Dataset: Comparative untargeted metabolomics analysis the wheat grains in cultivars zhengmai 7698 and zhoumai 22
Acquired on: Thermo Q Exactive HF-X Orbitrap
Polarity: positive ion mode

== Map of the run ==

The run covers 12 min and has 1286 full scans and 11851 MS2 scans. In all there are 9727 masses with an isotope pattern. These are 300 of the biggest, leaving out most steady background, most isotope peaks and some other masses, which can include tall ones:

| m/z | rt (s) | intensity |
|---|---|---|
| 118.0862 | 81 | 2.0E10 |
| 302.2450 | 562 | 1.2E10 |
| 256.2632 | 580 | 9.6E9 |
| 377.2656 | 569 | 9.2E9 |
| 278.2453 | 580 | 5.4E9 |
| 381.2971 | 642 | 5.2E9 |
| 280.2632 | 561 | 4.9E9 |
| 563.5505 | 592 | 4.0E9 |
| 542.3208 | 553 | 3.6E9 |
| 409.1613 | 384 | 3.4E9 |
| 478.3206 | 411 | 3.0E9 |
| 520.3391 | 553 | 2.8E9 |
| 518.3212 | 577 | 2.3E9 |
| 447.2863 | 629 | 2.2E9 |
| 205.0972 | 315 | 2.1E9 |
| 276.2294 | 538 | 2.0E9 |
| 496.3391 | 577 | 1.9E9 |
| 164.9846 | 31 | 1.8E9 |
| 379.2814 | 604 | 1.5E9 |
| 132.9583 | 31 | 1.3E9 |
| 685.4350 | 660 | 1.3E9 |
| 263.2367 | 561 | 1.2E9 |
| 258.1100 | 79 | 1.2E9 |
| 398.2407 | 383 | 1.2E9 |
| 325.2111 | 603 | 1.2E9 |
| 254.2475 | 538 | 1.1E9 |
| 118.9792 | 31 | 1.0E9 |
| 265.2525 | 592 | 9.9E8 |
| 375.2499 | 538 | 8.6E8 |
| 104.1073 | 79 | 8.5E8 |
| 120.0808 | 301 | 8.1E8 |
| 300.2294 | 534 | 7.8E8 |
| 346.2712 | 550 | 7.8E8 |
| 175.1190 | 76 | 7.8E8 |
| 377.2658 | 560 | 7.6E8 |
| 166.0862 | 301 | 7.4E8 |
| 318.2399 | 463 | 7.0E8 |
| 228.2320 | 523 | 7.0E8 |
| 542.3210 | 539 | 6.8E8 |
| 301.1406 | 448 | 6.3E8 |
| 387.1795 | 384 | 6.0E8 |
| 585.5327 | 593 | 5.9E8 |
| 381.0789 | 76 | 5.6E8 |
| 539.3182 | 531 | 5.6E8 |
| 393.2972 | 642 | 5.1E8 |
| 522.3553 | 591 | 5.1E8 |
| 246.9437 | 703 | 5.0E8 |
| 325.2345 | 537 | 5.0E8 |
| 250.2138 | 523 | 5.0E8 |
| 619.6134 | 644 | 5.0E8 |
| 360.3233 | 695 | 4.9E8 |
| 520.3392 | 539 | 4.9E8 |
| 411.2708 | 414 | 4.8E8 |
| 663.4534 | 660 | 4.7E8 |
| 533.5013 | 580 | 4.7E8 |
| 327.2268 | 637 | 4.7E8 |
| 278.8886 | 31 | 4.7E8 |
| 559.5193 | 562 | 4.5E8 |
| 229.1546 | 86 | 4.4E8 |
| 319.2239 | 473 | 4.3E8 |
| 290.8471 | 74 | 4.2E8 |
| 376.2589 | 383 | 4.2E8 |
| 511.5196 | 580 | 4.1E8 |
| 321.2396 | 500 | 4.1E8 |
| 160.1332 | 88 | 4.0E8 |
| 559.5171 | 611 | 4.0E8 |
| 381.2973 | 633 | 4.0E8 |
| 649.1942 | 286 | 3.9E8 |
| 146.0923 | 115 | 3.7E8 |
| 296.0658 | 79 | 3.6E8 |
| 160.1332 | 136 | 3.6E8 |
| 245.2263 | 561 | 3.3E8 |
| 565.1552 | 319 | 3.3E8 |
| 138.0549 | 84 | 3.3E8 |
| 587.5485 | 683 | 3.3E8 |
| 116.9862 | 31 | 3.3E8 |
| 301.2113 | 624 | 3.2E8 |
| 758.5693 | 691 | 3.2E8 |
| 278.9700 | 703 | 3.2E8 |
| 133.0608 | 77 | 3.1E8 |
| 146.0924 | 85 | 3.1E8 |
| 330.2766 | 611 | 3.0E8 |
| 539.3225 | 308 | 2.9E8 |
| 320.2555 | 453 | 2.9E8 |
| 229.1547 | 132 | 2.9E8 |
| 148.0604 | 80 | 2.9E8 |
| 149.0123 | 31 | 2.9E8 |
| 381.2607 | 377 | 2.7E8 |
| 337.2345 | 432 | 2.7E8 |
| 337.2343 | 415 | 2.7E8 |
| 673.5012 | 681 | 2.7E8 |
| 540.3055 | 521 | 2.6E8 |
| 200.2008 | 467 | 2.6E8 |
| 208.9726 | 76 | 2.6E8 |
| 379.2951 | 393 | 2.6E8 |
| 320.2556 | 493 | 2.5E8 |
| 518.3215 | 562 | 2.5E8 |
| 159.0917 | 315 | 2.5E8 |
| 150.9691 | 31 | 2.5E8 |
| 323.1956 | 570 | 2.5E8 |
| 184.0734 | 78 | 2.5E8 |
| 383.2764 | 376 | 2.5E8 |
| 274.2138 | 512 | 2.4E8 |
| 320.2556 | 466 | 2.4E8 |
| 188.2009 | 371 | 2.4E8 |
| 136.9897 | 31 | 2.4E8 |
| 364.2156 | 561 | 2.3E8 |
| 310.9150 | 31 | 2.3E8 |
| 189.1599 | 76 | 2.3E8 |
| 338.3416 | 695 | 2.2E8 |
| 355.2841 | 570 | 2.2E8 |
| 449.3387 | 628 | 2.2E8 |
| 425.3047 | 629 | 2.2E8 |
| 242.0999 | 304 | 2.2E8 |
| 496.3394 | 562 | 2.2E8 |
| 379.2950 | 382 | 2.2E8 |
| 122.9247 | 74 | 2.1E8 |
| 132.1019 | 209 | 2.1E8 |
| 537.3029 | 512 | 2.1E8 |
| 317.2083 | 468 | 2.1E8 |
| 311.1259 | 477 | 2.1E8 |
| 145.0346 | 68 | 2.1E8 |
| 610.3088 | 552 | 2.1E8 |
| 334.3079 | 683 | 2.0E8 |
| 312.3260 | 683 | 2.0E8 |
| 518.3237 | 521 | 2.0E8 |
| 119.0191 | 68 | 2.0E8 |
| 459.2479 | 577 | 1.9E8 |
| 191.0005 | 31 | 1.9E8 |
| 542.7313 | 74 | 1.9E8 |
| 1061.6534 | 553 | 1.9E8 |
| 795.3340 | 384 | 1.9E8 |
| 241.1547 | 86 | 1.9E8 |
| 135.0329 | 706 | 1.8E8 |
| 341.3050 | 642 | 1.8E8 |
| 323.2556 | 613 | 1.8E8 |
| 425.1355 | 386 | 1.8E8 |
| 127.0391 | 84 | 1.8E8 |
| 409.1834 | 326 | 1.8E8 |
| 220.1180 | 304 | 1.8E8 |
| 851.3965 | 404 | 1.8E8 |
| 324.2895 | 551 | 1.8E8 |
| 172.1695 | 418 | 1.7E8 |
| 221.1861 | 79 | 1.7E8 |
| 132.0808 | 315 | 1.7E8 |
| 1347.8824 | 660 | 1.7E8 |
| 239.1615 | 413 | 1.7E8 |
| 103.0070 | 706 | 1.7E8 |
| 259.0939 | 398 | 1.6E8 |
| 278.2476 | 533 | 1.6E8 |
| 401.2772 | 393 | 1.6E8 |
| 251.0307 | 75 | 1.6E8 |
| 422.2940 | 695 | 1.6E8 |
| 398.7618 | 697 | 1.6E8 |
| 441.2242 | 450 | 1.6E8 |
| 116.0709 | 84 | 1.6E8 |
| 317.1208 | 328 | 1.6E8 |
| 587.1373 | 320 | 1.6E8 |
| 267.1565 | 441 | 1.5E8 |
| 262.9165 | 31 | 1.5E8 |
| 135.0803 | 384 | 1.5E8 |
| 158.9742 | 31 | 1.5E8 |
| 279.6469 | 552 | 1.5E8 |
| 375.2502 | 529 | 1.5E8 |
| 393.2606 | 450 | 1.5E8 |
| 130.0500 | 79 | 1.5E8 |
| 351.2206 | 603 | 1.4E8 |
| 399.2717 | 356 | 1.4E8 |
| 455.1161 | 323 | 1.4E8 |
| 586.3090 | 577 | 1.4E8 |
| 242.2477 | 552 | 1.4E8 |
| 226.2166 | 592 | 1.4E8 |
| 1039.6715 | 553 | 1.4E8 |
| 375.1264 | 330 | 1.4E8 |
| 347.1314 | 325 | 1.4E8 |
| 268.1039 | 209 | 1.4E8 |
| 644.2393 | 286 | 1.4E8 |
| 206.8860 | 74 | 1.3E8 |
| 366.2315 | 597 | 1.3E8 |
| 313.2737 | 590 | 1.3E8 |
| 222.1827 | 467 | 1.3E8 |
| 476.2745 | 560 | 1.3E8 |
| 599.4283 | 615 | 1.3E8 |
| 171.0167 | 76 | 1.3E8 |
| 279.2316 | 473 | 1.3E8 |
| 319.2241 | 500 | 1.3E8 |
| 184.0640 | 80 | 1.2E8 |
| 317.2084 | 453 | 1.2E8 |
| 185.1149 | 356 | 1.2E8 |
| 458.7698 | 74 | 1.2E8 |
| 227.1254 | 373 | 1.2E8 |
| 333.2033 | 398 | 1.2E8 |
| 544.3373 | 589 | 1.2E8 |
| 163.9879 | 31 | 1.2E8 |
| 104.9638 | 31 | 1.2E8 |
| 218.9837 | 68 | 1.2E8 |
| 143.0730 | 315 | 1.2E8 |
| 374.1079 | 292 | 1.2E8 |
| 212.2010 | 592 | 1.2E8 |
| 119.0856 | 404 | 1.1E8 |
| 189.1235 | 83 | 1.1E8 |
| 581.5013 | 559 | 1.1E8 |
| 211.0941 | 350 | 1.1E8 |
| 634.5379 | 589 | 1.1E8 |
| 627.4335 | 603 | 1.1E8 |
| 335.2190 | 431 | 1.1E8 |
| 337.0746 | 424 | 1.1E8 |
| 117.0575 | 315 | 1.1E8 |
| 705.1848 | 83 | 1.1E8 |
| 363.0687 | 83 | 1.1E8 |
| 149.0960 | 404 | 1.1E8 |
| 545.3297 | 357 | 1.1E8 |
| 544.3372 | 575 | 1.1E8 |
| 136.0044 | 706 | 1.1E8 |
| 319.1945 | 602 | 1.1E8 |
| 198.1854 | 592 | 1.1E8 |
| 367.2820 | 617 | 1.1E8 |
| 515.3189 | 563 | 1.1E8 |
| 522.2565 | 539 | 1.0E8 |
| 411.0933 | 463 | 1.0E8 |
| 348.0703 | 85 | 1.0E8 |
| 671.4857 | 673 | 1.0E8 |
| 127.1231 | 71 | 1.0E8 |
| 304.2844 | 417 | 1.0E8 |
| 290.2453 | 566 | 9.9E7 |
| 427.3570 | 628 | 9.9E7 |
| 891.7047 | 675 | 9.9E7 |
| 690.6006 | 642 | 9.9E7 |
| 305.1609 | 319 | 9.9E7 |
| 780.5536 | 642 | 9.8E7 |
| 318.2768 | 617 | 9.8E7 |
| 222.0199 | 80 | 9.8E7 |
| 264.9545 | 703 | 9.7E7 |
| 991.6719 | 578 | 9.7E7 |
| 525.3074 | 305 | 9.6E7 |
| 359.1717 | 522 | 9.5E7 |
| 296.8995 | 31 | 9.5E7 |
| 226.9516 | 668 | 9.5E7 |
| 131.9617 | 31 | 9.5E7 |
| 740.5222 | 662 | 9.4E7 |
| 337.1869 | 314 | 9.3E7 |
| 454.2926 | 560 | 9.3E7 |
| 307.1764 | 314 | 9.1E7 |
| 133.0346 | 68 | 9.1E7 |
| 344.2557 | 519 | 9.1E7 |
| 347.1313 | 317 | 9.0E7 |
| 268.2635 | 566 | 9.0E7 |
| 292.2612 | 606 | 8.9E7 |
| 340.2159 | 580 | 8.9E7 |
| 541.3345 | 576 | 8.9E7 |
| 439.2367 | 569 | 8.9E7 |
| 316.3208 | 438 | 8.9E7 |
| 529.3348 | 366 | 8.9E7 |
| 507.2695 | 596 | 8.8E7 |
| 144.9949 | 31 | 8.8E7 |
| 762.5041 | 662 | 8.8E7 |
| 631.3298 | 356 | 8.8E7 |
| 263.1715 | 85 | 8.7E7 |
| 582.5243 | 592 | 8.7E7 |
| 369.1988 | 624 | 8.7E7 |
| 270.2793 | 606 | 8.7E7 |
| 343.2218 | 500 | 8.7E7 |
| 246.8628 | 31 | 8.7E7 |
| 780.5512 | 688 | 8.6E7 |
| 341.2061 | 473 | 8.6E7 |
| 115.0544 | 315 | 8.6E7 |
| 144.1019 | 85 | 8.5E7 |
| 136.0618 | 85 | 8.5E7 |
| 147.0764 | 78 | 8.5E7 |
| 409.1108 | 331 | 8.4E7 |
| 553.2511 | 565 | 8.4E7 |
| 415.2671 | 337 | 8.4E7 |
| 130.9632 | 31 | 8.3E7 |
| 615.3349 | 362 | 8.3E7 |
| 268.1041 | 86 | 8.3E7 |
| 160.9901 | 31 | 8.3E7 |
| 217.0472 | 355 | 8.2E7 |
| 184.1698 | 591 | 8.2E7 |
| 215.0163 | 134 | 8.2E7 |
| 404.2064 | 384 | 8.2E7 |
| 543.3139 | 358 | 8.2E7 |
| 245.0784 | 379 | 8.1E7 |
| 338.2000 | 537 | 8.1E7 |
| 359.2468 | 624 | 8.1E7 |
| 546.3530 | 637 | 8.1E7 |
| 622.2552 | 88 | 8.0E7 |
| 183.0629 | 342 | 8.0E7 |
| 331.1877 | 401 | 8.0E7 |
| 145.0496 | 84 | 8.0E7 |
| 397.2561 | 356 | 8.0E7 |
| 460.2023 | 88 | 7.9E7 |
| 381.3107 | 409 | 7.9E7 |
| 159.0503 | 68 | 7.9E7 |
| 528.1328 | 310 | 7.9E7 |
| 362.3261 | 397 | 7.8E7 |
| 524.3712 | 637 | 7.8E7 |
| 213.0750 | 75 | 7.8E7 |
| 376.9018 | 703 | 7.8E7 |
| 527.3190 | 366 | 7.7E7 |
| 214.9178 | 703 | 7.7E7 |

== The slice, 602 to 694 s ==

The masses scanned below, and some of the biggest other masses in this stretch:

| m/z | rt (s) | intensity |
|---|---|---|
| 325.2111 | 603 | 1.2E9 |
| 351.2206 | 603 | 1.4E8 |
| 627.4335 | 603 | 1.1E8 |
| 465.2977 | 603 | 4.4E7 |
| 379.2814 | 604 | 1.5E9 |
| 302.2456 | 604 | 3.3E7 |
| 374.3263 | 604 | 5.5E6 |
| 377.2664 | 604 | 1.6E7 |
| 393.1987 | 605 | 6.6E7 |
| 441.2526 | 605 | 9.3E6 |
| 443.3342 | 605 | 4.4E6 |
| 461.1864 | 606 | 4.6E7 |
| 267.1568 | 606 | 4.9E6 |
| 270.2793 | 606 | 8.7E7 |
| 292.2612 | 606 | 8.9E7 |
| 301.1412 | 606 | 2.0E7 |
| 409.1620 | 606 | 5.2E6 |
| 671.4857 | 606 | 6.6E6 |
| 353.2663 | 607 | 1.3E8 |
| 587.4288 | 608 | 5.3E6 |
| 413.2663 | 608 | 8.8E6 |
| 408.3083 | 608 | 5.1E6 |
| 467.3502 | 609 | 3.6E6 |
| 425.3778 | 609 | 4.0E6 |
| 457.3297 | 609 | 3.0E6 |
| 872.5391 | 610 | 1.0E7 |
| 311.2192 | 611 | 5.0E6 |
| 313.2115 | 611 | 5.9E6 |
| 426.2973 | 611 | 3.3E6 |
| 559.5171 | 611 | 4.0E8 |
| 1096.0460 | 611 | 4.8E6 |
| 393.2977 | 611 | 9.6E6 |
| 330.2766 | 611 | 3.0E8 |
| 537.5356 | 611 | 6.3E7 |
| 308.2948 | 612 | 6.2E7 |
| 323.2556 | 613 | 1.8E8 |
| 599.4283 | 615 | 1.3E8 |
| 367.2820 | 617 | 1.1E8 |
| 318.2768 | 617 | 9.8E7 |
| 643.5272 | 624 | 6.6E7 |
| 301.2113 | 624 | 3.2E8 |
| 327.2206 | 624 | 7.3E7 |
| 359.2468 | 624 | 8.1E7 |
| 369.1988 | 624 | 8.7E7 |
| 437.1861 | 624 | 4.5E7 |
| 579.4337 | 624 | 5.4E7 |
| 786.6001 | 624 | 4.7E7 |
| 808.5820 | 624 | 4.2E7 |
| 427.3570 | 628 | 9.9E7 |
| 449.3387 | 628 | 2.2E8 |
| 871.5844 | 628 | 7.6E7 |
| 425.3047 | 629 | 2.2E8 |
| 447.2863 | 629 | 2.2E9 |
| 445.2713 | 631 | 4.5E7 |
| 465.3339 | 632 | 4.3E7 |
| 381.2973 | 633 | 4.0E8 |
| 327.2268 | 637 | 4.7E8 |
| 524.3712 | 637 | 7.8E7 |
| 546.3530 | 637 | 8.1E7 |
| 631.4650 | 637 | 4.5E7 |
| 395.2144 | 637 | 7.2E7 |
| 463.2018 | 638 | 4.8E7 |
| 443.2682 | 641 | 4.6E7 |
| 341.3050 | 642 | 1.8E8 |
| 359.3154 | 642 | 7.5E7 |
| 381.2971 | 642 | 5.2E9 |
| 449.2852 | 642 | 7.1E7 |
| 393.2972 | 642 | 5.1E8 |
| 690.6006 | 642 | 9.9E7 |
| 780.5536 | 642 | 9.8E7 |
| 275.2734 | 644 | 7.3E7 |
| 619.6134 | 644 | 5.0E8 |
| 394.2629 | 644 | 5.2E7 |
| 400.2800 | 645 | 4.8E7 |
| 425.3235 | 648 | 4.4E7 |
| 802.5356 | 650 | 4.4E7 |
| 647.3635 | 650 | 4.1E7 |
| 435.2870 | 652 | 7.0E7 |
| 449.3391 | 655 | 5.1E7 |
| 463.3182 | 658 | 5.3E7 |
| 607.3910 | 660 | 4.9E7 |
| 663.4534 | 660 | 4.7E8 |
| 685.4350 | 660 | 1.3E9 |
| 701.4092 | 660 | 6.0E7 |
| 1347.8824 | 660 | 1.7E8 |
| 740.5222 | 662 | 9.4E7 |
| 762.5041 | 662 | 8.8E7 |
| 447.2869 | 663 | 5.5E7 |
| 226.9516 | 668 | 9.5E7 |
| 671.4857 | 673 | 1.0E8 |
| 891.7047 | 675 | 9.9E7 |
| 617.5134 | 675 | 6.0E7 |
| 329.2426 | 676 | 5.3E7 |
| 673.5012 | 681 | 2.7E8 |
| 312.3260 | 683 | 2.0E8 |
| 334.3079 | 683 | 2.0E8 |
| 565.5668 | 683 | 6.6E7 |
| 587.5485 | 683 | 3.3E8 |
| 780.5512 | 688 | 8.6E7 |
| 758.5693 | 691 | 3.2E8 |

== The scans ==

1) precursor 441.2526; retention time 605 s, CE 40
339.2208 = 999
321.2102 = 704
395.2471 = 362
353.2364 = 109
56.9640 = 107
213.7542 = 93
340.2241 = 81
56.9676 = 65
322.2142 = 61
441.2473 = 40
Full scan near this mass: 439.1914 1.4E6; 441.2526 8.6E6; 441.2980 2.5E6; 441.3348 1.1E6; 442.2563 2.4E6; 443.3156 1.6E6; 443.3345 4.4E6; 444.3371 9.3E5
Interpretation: Mass differences fit CH2O2 to 395.2471. Ranked ion formulas (unconfirmed): C21H37N4O4S+, score 0.15. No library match.

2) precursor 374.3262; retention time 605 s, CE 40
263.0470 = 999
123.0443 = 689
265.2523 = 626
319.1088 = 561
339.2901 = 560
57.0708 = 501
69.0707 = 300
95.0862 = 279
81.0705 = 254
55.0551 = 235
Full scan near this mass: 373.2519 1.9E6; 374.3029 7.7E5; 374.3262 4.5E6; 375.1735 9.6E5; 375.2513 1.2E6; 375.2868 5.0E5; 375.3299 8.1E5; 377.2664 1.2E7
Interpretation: Best ion formula, uncertain: C21H44NO4+.
Fragment ions:
339.2901: C21H39O3+ (H2O + NH3 lost)
265.2523: C18H33O+
123.0443: C7H7O2+
95.0862: C7H11+
81.0705: C6H9+
69.0707: C5H9+
57.0708: C4H9+
55.0551: C4H7+

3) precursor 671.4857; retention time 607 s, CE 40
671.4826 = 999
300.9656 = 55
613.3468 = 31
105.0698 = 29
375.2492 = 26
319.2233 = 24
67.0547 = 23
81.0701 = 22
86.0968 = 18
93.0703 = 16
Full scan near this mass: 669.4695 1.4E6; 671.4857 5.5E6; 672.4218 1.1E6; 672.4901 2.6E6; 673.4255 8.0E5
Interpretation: Low-mass fragments fit 105.0698 C8H9+, 93.0703 C7H9+, 86.0968 C5H12N+, 81.0701 C6H9+, 67.0547 C5H7+. No confident formula. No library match.

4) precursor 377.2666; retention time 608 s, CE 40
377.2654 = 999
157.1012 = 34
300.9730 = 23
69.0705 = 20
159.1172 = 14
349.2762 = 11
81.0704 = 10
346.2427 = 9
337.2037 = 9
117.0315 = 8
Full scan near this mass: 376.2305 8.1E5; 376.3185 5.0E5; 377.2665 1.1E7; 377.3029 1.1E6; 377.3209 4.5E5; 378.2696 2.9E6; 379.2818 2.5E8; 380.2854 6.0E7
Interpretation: Best ion formula, uncertain: C21H38NaO4+. The call may need more than this one scan.
Fragment ions:
377.2654: C21H38NaO4+ precursor
159.1172: C12H15+
157.1012: C12H13+
117.0315: C6H6NaO+
81.0704: C6H9+
69.0705: C5H9+

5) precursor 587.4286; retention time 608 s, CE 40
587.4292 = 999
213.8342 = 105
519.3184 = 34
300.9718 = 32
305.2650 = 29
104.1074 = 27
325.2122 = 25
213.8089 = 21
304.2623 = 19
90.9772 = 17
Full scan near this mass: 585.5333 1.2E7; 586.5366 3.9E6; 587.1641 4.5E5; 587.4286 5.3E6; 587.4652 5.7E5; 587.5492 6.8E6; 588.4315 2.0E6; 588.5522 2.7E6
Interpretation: Low-mass fragments fit 104.1074 C5H14NO+. No confident formula. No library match. The spectrum may be mixed.

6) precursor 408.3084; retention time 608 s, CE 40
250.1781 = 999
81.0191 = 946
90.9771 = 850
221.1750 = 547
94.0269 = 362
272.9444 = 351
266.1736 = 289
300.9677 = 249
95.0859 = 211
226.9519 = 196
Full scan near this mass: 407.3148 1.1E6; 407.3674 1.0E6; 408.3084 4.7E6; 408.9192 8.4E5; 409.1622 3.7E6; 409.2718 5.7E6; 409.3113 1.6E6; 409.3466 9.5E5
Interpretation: Low-mass fragments fit 95.0859 C7H11+. No confident formula. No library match.

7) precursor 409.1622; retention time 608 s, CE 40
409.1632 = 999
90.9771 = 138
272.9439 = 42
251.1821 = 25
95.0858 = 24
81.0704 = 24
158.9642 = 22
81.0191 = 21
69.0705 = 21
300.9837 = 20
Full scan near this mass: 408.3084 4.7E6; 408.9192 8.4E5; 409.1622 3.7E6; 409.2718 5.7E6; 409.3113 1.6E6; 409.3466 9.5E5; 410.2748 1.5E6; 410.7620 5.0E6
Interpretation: Low-mass fragments fit 95.0858 C7H11+, 81.0704 C6H9+, 69.0705 C5H9+. No confident formula. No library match. The spectrum may be mixed.

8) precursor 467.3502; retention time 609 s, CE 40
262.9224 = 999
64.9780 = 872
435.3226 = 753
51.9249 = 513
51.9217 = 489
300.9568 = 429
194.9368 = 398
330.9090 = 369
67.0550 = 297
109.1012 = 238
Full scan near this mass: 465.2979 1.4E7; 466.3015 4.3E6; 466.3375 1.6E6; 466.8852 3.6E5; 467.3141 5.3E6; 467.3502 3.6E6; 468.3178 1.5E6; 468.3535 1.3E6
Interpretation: Low-mass fragments fit 109.1012 C8H13+, 67.0550 C5H7+. No confident formula. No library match. The spectrum may be mixed.

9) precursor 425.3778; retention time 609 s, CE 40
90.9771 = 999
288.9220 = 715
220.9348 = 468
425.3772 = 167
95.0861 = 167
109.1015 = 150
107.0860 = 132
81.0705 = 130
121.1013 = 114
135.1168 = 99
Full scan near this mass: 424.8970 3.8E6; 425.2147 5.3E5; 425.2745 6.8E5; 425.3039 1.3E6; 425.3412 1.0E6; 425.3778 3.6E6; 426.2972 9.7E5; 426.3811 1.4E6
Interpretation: The ion is C30H49O+. Some main peaks are unassigned, so the spectrum may be mixed. The spectrum may be mixed.

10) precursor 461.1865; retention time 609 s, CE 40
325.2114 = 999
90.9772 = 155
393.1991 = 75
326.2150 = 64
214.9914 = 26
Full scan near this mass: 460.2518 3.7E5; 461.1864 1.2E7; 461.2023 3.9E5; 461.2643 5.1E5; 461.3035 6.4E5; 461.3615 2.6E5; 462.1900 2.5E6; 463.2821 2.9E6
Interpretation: No confident formula. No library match.

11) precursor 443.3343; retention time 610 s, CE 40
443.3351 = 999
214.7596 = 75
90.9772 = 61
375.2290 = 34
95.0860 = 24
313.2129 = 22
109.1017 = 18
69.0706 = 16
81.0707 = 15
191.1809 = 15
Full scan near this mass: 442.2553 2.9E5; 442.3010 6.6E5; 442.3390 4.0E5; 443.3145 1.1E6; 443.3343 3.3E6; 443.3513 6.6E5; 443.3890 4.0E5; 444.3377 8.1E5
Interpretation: Low-mass fragments fit 109.1017 C8H13+, 95.0860 C7H11+, 81.0707 C6H9+, 69.0706 C5H9+. No confident formula. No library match.

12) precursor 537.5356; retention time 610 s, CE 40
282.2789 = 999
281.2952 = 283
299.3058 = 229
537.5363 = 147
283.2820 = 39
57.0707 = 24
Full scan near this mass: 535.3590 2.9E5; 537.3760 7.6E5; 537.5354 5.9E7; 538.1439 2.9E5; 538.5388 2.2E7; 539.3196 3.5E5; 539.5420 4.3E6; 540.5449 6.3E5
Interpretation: [M+H]+ of C34H68N2O2; a weak lead is N-[2-(hexadecanoylamino)ethyl]hexadecanamide, CCCCCCCCCCCCCCCC(=O)NCCNC(=O)CCCCCCCCCCCCCCC or something close to it. Class: Fatty Acyls.
Fragment ions:
537.5363: C34H69N2O2+ precursor
299.3058: C18H39N2O+
282.2789: C18H36NO+
281.2952: C18H37N2+

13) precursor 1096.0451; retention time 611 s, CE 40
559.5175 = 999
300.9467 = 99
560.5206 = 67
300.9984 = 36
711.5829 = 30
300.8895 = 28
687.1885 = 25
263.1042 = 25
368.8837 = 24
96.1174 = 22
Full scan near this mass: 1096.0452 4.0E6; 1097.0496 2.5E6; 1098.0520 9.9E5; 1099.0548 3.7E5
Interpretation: Comes out with scan 12, and together they fit one molecule, C34H68N2O2, as [M+H]+ there and [2M+Na]+ here. So this ion is probably C68H136N4NaO4+.

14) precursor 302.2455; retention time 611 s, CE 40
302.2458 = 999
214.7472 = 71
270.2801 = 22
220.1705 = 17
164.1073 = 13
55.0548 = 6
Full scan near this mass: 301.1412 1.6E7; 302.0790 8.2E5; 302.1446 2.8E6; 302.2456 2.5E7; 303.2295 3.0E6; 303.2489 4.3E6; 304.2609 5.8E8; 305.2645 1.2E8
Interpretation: The ion is C18H33NNaO+. This ion alone may not settle the call.

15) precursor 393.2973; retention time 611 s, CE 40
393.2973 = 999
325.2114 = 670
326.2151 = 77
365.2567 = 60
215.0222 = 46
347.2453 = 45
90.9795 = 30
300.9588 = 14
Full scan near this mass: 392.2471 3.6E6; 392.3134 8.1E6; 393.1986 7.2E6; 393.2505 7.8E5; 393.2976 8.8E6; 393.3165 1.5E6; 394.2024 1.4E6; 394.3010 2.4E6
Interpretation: The ion is C22H42NaO4+. This scan alone may not settle the call. The spectrum may be mixed.

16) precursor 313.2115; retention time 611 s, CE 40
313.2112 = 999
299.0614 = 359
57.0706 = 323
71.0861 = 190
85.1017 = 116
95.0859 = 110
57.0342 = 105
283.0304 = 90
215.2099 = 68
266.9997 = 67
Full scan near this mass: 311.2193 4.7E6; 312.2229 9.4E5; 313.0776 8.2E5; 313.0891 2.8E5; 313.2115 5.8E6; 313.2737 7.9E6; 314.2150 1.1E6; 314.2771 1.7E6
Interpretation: Low-mass fragments fit 95.0859 C7H11+, 85.1017 C6H13+, 71.0861 C5H11+, 57.0706 C4H9+, 57.0342 C3H5O+. No confident formula. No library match. The spectrum may be mixed.

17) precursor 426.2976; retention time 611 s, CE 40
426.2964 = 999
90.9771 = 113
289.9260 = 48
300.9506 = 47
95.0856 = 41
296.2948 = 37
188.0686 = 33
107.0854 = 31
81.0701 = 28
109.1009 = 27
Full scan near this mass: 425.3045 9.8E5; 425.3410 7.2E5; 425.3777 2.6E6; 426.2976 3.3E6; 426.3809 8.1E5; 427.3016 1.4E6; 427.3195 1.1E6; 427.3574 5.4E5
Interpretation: Low-mass fragments fit 109.1009 C8H13+, 107.0854 C8H11+, 95.0856 C7H11+, 81.0701 C6H9+. No confident formula. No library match.

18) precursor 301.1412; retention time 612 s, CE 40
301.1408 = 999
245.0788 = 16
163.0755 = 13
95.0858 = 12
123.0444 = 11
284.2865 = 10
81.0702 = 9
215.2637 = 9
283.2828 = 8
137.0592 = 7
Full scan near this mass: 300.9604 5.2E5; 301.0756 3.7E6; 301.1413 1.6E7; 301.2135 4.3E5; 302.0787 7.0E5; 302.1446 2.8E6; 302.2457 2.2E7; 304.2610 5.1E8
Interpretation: Best ion formula, uncertain: C16H22NaO4+. Possibly formed in the source.
Fragment ions:
301.1408: C16H22NaO4+ precursor
245.0788: C12H14NaO4+ (C4H8 lost)
163.0755: C10H11O2+ (C6H11NaO2 lost)
137.0592: C8H9O2+ (C8H13NaO2 lost)
123.0444: C7H7O2+ (C9H15NaO2 lost)
95.0858: C7H11+
81.0702: C6H9+

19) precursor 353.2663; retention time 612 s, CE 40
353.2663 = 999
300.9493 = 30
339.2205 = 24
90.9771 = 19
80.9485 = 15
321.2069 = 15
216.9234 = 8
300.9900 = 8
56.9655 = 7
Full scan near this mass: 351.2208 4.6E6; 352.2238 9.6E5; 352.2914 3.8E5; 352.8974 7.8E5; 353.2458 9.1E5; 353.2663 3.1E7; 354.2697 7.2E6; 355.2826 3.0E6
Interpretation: Best ion formula, uncertain: C19H38NaO4+. This scan alone may not settle the call.

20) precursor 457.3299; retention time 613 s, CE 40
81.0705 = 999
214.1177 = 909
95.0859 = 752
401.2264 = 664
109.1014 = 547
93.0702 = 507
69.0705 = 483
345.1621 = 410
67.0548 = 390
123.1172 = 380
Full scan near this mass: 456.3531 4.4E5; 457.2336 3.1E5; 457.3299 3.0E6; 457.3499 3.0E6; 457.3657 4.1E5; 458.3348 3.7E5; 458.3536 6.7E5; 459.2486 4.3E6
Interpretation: Low-mass fragments fit 123.1172 C9H15+, 109.1014 C8H13+, 95.0859 C7H11+, 93.0702 C7H9+, 81.0705 C6H9+, 69.0705 C5H9+, 67.0548 C5H7+. No confident formula. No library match. The spectrum may be mixed.

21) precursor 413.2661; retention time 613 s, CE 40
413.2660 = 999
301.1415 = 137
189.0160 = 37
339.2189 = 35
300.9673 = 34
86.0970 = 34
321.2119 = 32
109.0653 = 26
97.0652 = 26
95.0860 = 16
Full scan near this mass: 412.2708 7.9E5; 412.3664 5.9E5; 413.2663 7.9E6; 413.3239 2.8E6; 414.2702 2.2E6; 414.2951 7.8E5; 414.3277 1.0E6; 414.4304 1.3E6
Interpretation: Low-mass fragments fit 109.0653 C7H9O+, 97.0652 C6H9O+, 95.0860 C7H11+, 86.0970 C5H12N+. No confident formula. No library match.

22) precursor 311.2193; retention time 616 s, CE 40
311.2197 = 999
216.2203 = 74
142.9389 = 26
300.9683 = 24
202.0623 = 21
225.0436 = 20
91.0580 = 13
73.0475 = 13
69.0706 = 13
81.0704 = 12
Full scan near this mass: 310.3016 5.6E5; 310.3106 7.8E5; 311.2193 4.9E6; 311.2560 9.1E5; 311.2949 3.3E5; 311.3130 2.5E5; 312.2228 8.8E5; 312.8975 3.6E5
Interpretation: Best ion formula, uncertain: C16H32NaO4+. This scan alone may not settle the call.

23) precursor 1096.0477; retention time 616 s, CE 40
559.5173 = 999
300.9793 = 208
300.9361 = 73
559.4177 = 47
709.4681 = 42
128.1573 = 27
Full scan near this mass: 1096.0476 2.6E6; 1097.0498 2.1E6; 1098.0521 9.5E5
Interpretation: Appears at about the same time as scan 12, and together they fit one molecule, C34H68N2O2, as [M+H]+ there and [2M+Na]+ here. The ion is then C68H136N4NaO4+.

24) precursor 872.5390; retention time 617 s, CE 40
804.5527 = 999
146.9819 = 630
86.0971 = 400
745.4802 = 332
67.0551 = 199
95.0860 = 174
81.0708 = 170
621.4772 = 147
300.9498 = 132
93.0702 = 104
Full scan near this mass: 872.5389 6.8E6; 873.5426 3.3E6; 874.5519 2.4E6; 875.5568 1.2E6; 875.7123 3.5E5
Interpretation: Low-mass fragments fit 95.0860 C7H11+, 93.0702 C7H9+, 86.0971 C5H12N+, 67.0551 C5H7+. No confident formula. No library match.

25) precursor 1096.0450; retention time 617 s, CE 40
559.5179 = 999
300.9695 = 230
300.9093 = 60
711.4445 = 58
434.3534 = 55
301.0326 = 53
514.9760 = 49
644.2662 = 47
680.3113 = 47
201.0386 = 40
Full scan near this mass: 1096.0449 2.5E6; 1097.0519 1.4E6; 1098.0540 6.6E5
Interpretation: Appears at about the same time as scan 12, and together they fit one molecule, C34H68N2O2, as [M+H]+ there and [2M+Na]+ here. The ion is then C68H136N4NaO4+.

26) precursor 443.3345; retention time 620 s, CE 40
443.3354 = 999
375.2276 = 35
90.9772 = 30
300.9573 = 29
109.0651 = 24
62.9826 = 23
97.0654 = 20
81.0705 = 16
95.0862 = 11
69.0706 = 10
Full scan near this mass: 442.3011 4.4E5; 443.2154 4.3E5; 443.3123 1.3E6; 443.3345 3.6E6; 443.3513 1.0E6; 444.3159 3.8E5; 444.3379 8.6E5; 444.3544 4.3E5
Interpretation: Low-mass fragments fit 109.0651 C7H9O+, 97.0654 C6H9O+, 95.0862 C7H11+, 81.0705 C6H9+, 69.0706 C5H9+. No confident formula. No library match.

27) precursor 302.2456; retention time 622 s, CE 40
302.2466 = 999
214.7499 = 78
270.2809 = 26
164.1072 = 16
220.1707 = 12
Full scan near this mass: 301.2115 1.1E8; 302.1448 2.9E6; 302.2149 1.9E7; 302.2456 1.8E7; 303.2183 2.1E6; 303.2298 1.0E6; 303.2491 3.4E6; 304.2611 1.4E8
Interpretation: The ion is C18H33NNaO+. This ion alone may not settle the call. The spectrum may be mixed.

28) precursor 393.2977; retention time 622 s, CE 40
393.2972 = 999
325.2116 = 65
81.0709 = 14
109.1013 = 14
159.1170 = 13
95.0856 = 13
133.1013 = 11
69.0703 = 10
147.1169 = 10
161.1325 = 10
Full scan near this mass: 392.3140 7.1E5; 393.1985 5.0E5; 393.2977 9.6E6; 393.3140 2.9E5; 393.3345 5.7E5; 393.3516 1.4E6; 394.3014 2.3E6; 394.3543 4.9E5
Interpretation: C22H42NaO4+; most likely C22H42O4 as [M+Na]+. No structure assigned. Class: Fatty Acyls. This scan alone may not settle the call.
Fragment ions:
393.2972: C22H42NaO4+ precursor
161.1325: C12H17+
159.1170: C12H15+
147.1169: C11H15+
133.1013: C10H13+
109.1013: C8H13+
95.0856: C7H11+
81.0709: C6H9+
69.0703: C5H9+
Candidates for C22H42O4 [M+Na]+, with the chance of each:
Dioctyl adipate, CCCCCCCCOC(=O)CCCCC(=O)OCCCCCCCC (18%)
Di(2-ethylhexyl) adipate, CCCCC(CC)COC(=O)CCCCC(=O)OCC(CC)CCCC (5%)
bis(6-methylheptyl) hexanedioate, CC(C)CCCCCOC(=O)CCCCC(=O)OCCCCCC(C)C (3%)
none of these (74%)

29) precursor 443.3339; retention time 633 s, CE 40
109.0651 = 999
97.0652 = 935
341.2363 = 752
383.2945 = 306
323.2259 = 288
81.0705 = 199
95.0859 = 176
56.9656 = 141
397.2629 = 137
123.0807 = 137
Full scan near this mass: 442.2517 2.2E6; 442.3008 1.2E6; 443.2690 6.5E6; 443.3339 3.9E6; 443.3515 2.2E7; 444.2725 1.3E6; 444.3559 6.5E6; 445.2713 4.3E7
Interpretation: Best ion formula, uncertain: C29H45O3+. What was isolated is the M+2 isotope of that ion. The spectrum may be mixed.

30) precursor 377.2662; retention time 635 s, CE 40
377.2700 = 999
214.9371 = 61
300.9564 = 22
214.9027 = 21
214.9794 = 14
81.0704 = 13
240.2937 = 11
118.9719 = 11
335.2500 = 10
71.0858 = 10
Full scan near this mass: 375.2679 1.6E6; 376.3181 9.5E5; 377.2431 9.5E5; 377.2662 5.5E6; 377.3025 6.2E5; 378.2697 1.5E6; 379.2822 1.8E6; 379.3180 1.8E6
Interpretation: Low-mass fragments fit 81.0704 C6H9+, 71.0858 C5H11+. No confident formula. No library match.

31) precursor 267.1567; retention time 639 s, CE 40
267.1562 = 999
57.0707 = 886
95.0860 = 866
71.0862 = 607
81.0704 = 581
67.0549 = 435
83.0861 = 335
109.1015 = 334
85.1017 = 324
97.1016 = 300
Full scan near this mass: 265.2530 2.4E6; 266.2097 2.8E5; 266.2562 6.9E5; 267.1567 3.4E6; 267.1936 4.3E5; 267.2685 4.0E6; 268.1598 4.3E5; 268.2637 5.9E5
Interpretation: Low-mass fragments fit 109.1015 C8H13+, 97.1016 C7H13+, 95.0860 C7H11+, 85.1017 C6H13+, 83.0861 C6H11+, 81.0704 C6H9+, 71.0862 C5H11+, 67.0549 C5H7+, 57.0707 C4H9+. No confident formula. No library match. The spectrum may be mixed.

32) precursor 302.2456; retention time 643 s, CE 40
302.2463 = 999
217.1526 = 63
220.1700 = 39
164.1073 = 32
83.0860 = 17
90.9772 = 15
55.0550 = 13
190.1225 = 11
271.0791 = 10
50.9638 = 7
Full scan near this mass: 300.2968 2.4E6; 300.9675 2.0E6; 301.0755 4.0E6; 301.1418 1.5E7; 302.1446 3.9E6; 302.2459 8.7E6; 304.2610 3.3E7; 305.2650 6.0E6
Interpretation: The ion is C18H33NNaO+. This ion alone may not settle the call.

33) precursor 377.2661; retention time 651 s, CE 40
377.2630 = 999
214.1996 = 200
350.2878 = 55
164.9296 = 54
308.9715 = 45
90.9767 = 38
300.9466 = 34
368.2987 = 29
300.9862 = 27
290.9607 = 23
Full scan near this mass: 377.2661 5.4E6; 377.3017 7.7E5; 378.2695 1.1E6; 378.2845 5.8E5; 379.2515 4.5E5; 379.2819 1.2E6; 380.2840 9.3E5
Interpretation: No confident formula. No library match.

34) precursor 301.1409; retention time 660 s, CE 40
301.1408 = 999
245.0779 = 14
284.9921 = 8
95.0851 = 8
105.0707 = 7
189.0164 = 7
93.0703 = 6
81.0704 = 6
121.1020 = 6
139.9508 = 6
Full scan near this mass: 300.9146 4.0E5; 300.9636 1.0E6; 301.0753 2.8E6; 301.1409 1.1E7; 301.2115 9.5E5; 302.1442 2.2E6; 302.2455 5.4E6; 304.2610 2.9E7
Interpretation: The ion is C16H22NaO4+. Class: Benzene and substituted derivatives.
Fragment ions:
301.1408: C16H22NaO4+ precursor
189.0164: C8H6NaO4+ (C8H16 lost)
121.1020: C9H13+ (C7H9NaO4 lost)
105.0707: C8H9+ (C8H13NaO4 lost)
95.0851: C7H11+
93.0703: C7H9+
81.0704: C6H9+

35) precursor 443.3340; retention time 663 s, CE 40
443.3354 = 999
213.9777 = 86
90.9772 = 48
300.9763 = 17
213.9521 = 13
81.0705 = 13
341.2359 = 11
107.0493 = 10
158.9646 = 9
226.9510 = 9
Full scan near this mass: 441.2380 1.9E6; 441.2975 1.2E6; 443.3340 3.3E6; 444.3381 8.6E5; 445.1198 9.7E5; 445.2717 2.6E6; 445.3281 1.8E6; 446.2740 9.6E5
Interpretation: Low-mass fragments fit 107.0493 C7H7O+, 81.0705 C6H9+. No confident formula. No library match.

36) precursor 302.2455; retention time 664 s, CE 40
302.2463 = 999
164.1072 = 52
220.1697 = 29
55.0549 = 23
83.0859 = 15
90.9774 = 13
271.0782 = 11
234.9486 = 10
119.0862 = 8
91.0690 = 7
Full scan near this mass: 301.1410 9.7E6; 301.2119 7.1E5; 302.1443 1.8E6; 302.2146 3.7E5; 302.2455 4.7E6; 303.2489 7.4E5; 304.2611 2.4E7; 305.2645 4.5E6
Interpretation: The ion is C18H33NNaO+. This ion alone may not settle the call.

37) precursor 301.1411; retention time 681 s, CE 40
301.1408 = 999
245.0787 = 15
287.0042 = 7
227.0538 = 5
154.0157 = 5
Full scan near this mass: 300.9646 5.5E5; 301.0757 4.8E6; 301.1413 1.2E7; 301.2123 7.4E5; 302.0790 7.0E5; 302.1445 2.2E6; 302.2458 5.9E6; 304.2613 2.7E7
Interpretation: The ion is C16H22NaO4+.

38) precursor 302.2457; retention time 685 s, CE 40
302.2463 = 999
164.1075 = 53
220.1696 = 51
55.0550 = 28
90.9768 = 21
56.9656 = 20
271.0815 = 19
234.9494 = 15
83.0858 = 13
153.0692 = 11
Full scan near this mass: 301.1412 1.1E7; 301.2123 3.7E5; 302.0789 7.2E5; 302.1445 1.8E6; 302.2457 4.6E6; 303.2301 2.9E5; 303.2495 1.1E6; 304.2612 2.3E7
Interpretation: Low-mass fragments fit 83.0858 C6H11+, 55.0550 C4H7+. Ranked ion formulas (unconfirmed): C18H33NNaO+, score 0.09. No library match.

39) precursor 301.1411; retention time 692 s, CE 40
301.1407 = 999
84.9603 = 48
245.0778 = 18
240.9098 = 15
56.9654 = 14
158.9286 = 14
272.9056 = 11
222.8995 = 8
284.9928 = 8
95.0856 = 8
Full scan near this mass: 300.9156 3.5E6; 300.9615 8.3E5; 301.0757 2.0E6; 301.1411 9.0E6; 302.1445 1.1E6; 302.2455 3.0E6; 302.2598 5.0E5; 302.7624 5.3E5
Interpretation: The ion is C16H22NaO4+. This scan alone may not settle the call.

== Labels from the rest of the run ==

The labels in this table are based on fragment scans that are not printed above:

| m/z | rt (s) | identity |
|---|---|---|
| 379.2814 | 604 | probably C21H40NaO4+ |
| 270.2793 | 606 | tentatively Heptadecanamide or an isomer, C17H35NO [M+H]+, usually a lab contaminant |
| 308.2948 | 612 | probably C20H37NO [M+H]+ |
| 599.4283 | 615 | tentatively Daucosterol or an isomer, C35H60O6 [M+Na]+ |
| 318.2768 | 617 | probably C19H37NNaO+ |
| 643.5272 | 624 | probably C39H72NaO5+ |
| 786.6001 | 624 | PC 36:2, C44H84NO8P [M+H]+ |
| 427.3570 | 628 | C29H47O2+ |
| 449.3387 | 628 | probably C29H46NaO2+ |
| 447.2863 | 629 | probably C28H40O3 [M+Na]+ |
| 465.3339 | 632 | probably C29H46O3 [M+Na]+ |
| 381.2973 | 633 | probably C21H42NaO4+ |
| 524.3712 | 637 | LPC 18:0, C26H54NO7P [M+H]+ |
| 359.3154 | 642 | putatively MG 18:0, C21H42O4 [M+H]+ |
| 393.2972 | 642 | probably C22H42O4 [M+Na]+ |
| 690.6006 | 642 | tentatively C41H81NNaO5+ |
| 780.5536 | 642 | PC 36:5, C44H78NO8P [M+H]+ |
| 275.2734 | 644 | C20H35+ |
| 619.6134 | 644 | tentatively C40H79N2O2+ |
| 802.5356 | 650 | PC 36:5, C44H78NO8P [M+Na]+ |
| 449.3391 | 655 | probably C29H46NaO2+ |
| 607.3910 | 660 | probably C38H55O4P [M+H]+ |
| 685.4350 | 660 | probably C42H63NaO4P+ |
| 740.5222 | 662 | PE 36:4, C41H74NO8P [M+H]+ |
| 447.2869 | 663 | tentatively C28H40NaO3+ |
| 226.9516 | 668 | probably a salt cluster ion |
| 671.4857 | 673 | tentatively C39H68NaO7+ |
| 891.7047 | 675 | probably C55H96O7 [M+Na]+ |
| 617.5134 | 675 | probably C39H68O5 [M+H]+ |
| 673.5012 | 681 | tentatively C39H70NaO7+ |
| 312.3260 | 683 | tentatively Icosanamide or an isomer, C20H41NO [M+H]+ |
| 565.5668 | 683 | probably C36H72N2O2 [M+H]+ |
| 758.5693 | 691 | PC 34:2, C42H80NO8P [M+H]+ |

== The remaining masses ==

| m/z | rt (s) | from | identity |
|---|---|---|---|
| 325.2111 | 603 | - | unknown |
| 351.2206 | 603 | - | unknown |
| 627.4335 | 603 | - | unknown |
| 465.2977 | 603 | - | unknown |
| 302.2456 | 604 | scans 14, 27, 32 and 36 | probably C18H33NNaO+ |
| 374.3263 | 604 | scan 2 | tentatively C21H44NO4+ |
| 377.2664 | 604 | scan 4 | tentatively C21H38NaO4+ |
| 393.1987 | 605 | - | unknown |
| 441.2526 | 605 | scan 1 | unknown |
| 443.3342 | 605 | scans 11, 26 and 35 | unknown |
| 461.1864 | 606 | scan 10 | unknown |
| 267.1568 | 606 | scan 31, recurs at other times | unknown (perhaps background, or a peak's tail) |
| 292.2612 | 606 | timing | probably [M+Na]+ of the molecule that gives 270.2793 (tentatively Heptadecanamide or an isomer), usually a lab contaminant |
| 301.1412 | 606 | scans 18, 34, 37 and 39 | tentatively C16H22NaO4+ |
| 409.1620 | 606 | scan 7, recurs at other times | unknown (perhaps background, or a peak's tail) |
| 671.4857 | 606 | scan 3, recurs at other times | unknown (perhaps background, or a peak's tail) |
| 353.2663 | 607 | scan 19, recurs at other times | tentatively C19H38NaO4+ (perhaps background, or a peak's tail) |
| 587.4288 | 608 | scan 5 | unknown |
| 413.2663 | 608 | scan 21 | unknown |
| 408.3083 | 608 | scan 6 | unknown |
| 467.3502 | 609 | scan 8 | unknown |
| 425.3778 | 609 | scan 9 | probably C30H49O+ (the spectrum may be mixed) |
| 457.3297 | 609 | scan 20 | unknown |
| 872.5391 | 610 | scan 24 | unknown |
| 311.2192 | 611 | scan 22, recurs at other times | tentatively C16H32NaO4+ (perhaps background, or a peak's tail) |
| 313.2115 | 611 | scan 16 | unknown |
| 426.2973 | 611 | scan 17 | unknown |
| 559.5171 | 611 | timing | probably [M+Na]+ of the molecule that gives 537.5356 (tentatively N-[2-(hexadecanoylamino)ethyl]hexadecanamide or an isomer), usually a lab contaminant |
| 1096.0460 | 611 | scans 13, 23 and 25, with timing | probably [2M+Na]+ of the molecule that gives 537.5356 (tentatively N-[2-(hexadecanoylamino)ethyl]hexadecanamide or an isomer), usually a lab contaminant |
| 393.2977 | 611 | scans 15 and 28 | probably C22H42O4 [M+Na]+ |
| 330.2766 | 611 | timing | probably [M+Na]+ of the molecule that gives 308.2948 (C20H37NO) |
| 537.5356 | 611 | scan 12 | tentatively N-[2-(hexadecanoylamino)ethyl]hexadecanamide or an isomer, C34H68N2O2 [M+H]+, usually a lab contaminant |
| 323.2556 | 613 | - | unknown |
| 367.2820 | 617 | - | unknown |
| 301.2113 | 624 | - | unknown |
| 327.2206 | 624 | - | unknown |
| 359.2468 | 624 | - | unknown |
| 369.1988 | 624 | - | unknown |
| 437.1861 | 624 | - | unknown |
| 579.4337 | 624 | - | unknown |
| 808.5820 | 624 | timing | probably [M+Na]+ of the molecule that gives 786.6001 (PC 36:2) |
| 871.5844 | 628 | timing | probably [2M+Na]+ of the molecule that gives 447.2863 (C28H40O3) |
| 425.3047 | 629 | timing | probably [M+H]+ of the molecule that gives 447.2863 (C28H40O3) |
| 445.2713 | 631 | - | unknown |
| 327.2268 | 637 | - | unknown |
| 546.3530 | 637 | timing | probably [M+Na]+ of the molecule that gives 524.3712 (LPC 18:0) |
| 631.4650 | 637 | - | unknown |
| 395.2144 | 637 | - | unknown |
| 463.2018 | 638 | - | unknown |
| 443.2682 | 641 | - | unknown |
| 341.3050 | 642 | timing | probably [M+H-H2O]+ of the molecule that gives 359.3154 (putatively MG 18:0) |
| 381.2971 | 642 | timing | probably [M+Na]+ of the molecule that gives 359.3154 (putatively MG 18:0) |
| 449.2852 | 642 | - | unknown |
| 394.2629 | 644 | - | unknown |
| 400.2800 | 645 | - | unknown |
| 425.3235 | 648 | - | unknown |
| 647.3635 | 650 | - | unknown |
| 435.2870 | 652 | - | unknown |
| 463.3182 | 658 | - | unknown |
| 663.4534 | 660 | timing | probably [M+H]+ of the molecule that gives 685.4350 (C42H63O4P) |
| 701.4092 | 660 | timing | probably [M+K]+ of the molecule that gives 685.4350 (C42H63O4P) |
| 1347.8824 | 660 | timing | probably [2M+Na]+ of the molecule that gives 685.4350 (C42H63O4P) |
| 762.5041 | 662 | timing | probably [M+Na]+ of the molecule that gives 740.5222 (PE 36:4) |
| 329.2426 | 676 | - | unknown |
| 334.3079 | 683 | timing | probably [M+Na]+ of the molecule that gives 312.3260 (tentatively Icosanamide or an isomer) |
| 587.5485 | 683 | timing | probably [M+Na]+ of the molecule that gives 565.5668 (C36H72N2O2) |
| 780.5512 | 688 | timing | probably [M+Na]+ of the molecule that gives 758.5693 (PC 34:2) |

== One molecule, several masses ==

- At 606 s, 2 masses probably come from one molecule, tentatively Heptadecanamide or an isomer (C17H35NO), usually a lab contaminant: 270.2793 [M+H]+ and 292.2612 [M+Na]+.
- At 611 s, 3 masses probably come from one molecule, tentatively N-[2-(hexadecanoylamino)ethyl]hexadecanamide or an isomer (C34H68N2O2), usually a lab contaminant: 537.5356 [M+H]+, 559.5171 [M+Na]+ and 1096.0460 [2M+Na]+.
- At 612 s, 2 masses probably come from one molecule, C20H37NO: 308.2948 [M+H]+ and 330.2766 [M+Na]+.
- At 624 s, 2 masses probably come from one molecule, PC 36:2 (C44H84NO8P): 786.6001 [M+H]+ and 808.5820 [M+Na]+.
- At 629 s, 3 masses probably come from one molecule, C28H40O3: 447.2863 [M+Na]+, 425.3047 [M+H]+ and 871.5844 [2M+Na]+.
- At 637 s, 2 masses probably come from one molecule, LPC 18:0 (C26H54NO7P): 524.3712 [M+H]+ and 546.3530 [M+Na]+.
- At 642 s, 3 masses probably come from one molecule, putatively MG 18:0 (C21H42O4): 359.3154 [M+H]+, 381.2971 [M+Na]+ and 341.3050 [M+H-H2O]+.
- At 660 s, 4 masses probably come from one molecule, C42H63O4P: 685.4350 [M+Na]+, 663.4534 [M+H]+, 701.4092 [M+K]+ and 1347.8824 [2M+Na]+.
- At 662 s, 2 masses probably come from one molecule, PE 36:4 (C41H74NO8P): 740.5222 [M+H]+ and 762.5041 [M+Na]+.
- At 683 s, 2 masses probably come from one molecule, tentatively Icosanamide or an isomer (C20H41NO): 312.3260 [M+H]+ and 334.3079 [M+Na]+.
- At 683 s, 2 masses probably come from one molecule, C36H72N2O2: 565.5668 [M+H]+ and 587.5485 [M+Na]+.
- At 691 s, 2 masses probably come from one molecule, PC 34:2 (C42H80NO8P): 758.5693 [M+H]+ and 780.5512 [M+Na]+.